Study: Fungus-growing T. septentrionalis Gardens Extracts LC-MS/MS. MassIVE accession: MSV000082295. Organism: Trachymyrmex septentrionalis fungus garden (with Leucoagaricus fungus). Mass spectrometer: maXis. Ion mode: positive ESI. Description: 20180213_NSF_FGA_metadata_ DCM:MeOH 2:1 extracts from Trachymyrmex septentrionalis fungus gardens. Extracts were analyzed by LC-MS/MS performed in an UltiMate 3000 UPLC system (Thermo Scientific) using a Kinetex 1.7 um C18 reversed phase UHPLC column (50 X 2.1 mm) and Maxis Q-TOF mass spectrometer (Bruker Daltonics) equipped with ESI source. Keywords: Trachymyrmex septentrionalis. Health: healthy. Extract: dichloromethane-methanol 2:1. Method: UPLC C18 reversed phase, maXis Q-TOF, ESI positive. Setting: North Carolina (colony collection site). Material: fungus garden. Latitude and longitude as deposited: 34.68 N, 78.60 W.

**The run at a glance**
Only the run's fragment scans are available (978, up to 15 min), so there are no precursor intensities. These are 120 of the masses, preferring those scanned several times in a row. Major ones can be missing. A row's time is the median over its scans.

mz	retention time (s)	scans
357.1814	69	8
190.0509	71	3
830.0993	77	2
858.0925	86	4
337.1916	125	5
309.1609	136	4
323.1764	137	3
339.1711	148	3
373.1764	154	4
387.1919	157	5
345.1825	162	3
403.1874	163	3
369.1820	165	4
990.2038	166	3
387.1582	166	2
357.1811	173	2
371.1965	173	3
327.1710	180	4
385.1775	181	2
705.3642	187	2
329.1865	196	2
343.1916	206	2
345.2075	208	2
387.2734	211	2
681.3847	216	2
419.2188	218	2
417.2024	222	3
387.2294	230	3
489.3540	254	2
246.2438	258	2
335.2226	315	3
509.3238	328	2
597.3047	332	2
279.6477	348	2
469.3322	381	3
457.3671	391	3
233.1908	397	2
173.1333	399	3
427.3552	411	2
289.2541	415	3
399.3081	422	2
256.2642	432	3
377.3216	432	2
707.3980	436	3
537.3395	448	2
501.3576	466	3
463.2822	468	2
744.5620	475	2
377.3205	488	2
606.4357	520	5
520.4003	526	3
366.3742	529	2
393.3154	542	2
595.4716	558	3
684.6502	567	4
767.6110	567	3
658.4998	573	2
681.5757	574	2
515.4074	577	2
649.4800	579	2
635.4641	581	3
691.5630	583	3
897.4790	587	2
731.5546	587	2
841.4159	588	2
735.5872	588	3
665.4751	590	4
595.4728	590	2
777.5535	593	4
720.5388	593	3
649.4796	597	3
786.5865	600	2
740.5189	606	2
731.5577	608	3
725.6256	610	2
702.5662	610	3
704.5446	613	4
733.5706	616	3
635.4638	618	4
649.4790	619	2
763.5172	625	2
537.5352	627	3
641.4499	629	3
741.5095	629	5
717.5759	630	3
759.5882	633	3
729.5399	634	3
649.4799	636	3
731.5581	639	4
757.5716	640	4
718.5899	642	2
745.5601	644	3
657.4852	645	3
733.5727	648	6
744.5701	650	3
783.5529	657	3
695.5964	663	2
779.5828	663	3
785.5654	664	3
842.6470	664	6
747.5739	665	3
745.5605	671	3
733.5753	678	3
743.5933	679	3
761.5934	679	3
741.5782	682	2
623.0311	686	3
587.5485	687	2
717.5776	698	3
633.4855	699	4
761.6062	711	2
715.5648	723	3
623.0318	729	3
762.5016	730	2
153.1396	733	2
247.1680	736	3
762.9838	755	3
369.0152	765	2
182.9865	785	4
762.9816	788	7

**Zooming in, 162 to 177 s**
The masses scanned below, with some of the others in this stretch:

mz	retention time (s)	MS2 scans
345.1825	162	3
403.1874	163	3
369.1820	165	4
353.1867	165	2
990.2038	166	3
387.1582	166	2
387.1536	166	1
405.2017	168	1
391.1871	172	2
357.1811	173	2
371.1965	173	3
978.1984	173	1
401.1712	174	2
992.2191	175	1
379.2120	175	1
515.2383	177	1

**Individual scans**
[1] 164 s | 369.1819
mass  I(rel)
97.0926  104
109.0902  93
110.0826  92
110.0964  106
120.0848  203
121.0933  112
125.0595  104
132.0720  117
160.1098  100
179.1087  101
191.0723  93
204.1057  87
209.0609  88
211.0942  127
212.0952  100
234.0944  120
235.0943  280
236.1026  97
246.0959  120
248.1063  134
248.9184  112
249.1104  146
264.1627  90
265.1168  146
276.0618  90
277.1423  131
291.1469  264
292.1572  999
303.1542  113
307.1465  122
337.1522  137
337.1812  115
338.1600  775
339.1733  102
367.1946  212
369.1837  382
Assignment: Tentative composition C21H25N2O4+.

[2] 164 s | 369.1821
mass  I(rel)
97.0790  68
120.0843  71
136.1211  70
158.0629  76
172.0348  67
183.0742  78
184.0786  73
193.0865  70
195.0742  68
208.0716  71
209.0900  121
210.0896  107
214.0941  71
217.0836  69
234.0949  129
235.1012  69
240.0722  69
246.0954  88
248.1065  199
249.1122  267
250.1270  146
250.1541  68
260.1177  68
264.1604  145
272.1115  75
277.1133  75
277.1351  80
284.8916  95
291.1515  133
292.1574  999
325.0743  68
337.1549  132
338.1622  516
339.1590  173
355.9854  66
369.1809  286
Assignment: Ion C21H25N2O4+, likely [M+H]+ of C21H24N2O4; structure open. A better scan would help confirm this. Estimated probability 0.72.
Assigned peaks:
- m/z 193.0865 C11H13O3+
- m/z 210.0896 C11H14O4+•
- m/z 248.1065 C17H14NO+
- m/z 249.1122 C14H17O4+
- m/z 264.1604 C15H22NO3+
- m/z 277.1351 C18H17N2O+ (C3H8O3 lost)
- m/z 291.1515 C19H19N2O+ (C2H6O3 lost)
- m/z 292.1574 C19H20N2O+•
- m/z 337.1549 C20H21N2O3+ (CH4O lost)
- m/z 338.1622 C20H22N2O3+•
- m/z 369.1809 C21H25N2O4+ precursor

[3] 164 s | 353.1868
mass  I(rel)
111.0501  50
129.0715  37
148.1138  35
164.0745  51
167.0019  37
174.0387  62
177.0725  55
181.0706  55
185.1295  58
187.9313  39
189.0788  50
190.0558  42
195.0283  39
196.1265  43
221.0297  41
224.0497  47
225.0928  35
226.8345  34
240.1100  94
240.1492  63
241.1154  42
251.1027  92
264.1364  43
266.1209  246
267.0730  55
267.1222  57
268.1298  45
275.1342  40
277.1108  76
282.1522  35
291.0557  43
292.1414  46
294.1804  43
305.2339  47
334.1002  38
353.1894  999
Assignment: Tentative composition C21H25N2O3+. A better scan would help confirm this.

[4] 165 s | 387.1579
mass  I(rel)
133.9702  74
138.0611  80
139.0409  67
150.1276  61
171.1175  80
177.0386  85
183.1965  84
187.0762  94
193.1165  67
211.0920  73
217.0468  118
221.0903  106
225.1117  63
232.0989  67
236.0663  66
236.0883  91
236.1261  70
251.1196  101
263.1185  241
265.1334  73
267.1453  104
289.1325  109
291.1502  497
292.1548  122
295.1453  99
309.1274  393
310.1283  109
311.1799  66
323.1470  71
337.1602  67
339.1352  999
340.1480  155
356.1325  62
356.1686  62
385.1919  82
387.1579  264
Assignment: Candidate ion formulas, none certain: C17H27N2O6S+, score 0.13. Low-mass fragments fit 171.1175 C13H15+, 150.1276 C10H16N+.

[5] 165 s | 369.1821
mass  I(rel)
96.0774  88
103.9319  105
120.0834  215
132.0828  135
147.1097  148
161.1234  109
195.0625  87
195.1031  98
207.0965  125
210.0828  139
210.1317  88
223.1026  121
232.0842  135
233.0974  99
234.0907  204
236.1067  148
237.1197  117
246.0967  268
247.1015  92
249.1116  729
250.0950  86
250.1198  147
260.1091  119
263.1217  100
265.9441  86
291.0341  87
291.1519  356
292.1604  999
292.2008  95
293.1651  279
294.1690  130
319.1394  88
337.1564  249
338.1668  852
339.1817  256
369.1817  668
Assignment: Tentative composition C21H25N2O4+. A better scan would help confirm this. Some main peaks are unassigned, so the spectrum may be mixed.

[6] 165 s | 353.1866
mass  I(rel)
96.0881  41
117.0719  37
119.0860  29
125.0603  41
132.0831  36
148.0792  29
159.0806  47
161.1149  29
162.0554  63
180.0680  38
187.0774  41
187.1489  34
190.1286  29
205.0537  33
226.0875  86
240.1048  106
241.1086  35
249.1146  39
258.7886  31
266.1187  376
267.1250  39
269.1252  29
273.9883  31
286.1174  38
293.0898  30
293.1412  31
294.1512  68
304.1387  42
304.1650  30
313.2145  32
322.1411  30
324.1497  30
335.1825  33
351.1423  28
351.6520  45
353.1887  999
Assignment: Ion C21H25N2O3+, likely [M+H]+ of C21H24N2O3; structure open. Estimated probability 0.85.
Assigned peaks:
- m/z 119.0860 C9H11+
- m/z 125.0603 C7H9O2+
- m/z 159.0806 C11H11O+
- m/z 162.0554 C9H8NO2+
- m/z 180.0680 C12H8N2+•
- m/z 187.1489 C14H19+
- m/z 226.0875 C14H12NO2+
- m/z 249.1146 C17H15NO+•
- m/z 266.1187 C17H16NO2+ (C4H9NO lost)
- m/z 294.1512 C19H20NO2+ (C2H5NO lost)
- m/z 353.1887 C21H25N2O3+ precursor

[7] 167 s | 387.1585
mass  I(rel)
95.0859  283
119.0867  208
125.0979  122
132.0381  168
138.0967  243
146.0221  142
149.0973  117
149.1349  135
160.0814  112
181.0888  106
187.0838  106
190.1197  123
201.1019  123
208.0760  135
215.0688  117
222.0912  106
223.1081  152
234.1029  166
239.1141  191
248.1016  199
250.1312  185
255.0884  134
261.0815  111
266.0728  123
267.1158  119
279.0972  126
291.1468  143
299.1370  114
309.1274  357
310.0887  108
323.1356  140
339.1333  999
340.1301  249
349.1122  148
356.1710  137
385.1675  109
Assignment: Low-mass fragments fit 149.0973 C10H13O+, 119.0867 C9H11+, 95.0859 C7H11+.

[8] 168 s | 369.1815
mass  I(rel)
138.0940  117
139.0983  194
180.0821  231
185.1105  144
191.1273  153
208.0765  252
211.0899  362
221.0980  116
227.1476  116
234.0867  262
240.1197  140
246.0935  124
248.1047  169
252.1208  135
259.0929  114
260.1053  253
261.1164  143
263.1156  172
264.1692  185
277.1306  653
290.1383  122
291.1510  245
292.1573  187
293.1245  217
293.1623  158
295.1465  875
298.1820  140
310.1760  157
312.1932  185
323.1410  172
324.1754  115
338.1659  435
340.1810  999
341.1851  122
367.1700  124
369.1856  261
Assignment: Ion C21H25N2O4+, likely [M+H]+ of C21H24N2O4; structure open. Estimated probability 0.84.
Assigned peaks:
- m/z 180.0821 C13H10N+
- m/z 191.1273 C9H19O4+
- m/z 208.0765 C14H10NO+
- m/z 221.0980 C16H13O+
- m/z 248.1047 C14H16O4+•
- m/z 261.1164 C18H15NO+•
- m/z 263.1156 C14H17NO4+•
- m/z 277.1306 C15H19NO4+•
- m/z 290.1383 C16H20NO4+ (C5H5N lost)
- m/z 291.1510 C19H19N2O+ (C2H6O3 lost)
- m/z 292.1573 C19H20N2O+•
- m/z 295.1465 C18H19N2O2+ (C3H6O2 lost)
- m/z 298.1820 C19H24NO2+ (C2HNO2 lost)
- m/z 323.1410 C19H19N2O3+ (C2H6O lost)
- m/z 340.1810 C20H24N2O3+•
- m/z 369.1856 C21H25N2O4+ precursor

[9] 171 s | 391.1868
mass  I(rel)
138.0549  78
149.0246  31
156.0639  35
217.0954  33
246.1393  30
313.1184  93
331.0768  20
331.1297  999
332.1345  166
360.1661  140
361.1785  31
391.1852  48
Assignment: Ion C20H27N2O6+, likely [M+H]+ of C20H26N2O6; structure open. Estimated probability 0.85.
Assigned peaks:
- m/z 138.0549 C7H8NO2+
- m/z 313.1184 C17H17N2O4+
- m/z 331.1297 C17H19N2O5+ (C3H8O lost)
- m/z 360.1661 C19H24N2O5+•
- m/z 391.1852 C20H27N2O6+ precursor

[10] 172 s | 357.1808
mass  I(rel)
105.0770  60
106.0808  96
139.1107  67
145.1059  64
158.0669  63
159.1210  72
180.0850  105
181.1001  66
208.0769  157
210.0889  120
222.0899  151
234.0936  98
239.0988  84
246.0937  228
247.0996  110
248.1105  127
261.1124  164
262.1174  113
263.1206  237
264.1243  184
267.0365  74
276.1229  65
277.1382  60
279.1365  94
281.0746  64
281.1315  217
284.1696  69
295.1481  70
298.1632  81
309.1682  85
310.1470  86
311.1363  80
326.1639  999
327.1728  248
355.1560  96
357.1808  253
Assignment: Tentative composition C20H25N2O4+. Estimated probability 0.58.
Assigned peaks:
- m/z 139.1107 C9H15O+
- m/z 181.1001 C14H13+
- m/z 208.0769 C14H10NO+
- m/z 210.0889 C11H14O4+•
- m/z 222.0899 C15H12NO+
- m/z 261.1124 C15H17O4+ (C5H8N2 lost)
- m/z 264.1243 C14H18NO4+ (C6H7N lost)
- m/z 276.1229 C15H18NO4+ (C5H7N lost)
- m/z 279.1365 C19H19O2+ (CH6N2O2 lost)
- m/z 326.1639 C19H22N2O3+•
- m/z 327.1728 C19H23N2O3+ (CH2O lost)
- m/z 357.1808 C20H25N2O4+ precursor
Chance of each structure for C20H24N2O4 [M+H]+:
- CC=C1CNC2CC3(C(=O)N(OC)c4cc(O)ccc43)C3CC1C2CO3: 0.37
- not listed: 0.63

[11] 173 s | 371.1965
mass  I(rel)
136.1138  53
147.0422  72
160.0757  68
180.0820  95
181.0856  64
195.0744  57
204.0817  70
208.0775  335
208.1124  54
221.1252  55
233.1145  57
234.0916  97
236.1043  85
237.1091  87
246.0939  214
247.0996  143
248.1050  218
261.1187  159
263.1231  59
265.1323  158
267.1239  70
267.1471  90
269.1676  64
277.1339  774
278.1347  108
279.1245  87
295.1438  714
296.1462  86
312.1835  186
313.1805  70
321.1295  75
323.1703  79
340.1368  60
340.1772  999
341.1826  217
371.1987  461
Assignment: Ion C21H27N2O4+, likely [M+H]+ of C21H26N2O4; structure open. Estimated probability 0.96.
Assigned peaks:
- m/z 160.0757 C10H10NO+
- m/z 180.0820 C13H10N+
- m/z 181.0856 C10H13O3+
- m/z 204.0817 C15H10N+
- m/z 208.0775 C14H10NO+
- m/z 208.1124 C15H14N+
- m/z 248.1050 C14H16O4+•
- m/z 265.1323 C17H17N2O+
- m/z 277.1339 C18H17N2O+
- m/z 295.1438 C18H19N2O2+ (C3H8O2 lost)
- m/z 312.1835 C19H24N2O2+•
- m/z 313.1805 C20H25O3+ (CH2N2O lost)
- m/z 340.1772 C20H24N2O3+•
- m/z 371.1987 C21H27N2O4+ precursor
Chance of each structure for C21H26N2O4 [M+H]+:
- CON1C(=O)C2(c3ccccc31)C1CC3C(CO1)C1C2C3(C(C)O)CN1C: 0.35
- not listed: 0.65

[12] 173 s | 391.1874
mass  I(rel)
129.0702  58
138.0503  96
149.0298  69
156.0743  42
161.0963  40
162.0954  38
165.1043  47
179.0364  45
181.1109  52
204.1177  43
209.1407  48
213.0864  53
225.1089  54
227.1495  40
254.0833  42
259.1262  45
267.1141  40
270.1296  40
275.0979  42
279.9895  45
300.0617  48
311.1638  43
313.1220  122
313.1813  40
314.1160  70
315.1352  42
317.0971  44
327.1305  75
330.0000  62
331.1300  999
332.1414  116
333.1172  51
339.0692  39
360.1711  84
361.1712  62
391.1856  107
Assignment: Ion C20H27N2O6+, likely [M+H]+ of C20H26N2O6; structure open. A better scan would help confirm this. Estimated probability 0.81.
Assigned peaks:
- m/z 129.0702 C10H9+
- m/z 161.0963 C11H13O+
- m/z 213.0864 C9H13N2O4+
- m/z 225.1089 C7H17N2O6+
- m/z 315.1352 C17H19N2O4+ (C3H8O2 lost)
- m/z 331.1300 C17H19N2O5+ (C3H8O lost)
- m/z 391.1856 C20H27N2O6+ precursor

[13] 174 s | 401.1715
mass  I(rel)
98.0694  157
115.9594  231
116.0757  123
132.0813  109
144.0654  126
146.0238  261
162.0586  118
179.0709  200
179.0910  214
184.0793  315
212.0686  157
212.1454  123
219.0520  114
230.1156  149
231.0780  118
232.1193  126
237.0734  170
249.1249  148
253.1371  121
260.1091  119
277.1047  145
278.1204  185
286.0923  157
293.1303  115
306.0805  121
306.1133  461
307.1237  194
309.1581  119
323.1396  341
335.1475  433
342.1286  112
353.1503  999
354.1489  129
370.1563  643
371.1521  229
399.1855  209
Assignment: Low-mass fragments fit 144.0654 C6H10NO3+, 132.0813 C9H10N+.

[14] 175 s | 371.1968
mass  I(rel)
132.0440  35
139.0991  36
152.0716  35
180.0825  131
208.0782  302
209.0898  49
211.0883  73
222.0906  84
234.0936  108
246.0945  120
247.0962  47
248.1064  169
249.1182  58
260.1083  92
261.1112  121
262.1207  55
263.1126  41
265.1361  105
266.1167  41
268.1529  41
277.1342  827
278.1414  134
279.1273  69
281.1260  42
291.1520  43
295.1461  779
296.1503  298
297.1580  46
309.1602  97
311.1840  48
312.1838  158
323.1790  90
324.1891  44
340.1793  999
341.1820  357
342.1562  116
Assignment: Tentatively CON1C(=O)C2(c3ccccc31)C1CC3C(CO1)C1C2C3(C(C)O)CN1C or a related isomer (C21H26N2O4, [M+H]+). Estimated probability 0.51.
Assigned peaks:
- m/z 211.0883 C13H11N2O+
- m/z 222.0906 C15H12NO+
- m/z 248.1064 C14H16O4+•
- m/z 260.1083 C18H14NO+
- m/z 261.1112 C15H17O4+
- m/z 266.1167 C17H16NO2+
- m/z 268.1529 C14H22NO4+
- m/z 277.1342 C18H17N2O+
- m/z 278.1414 C18H18N2O+•
- m/z 295.1461 C18H19N2O2+ (C3H8O2 lost)
- m/z 297.1580 C18H21N2O2+ (C3H6O2 lost)
- m/z 309.1602 C19H21N2O2+ (C2H6O2 lost)
- m/z 312.1838 C19H24N2O2+•
- m/z 340.1793 C20H24N2O3+•
- m/z 342.1562 C19H22N2O4+•
Chance of each structure for C21H26N2O4 [M+H]+:
- CON1C(=O)C2(c3ccccc31)C1CC3C(CO1)C1C2C3(C(C)O)CN1C: 0.35
- not listed: 0.65

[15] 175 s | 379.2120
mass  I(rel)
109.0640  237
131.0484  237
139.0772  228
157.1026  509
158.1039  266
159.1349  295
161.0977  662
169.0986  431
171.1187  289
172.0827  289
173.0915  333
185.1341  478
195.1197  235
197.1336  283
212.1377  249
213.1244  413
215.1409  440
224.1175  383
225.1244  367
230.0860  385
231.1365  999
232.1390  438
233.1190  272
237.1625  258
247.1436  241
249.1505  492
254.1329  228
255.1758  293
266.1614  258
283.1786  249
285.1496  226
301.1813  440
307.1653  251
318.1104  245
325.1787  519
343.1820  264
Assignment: Ion C21H31O6+, likely [M+H]+ of C21H30O6; structure open.

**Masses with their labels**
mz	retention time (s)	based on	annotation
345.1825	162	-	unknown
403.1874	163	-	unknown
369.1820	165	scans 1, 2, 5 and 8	probably C21H24N2O4 [M+H]+
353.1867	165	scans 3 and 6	probably C21H24N2O3 [M+H]+
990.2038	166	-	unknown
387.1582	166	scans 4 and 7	unknown
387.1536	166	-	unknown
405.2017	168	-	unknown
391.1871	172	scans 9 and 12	probably C20H26N2O6 [M+H]+
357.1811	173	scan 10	tentatively C20H25N2O4+
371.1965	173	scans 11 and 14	tentatively CON1C(=O)C2(c3ccccc31)C1CC3C(CO1)C1C2C3(C(C)O)CN1C or an isomer, C21H26N2O4 [M+H]+
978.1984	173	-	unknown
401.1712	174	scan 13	unknown
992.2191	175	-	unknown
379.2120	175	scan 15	probably C21H30O6 [M+H]+
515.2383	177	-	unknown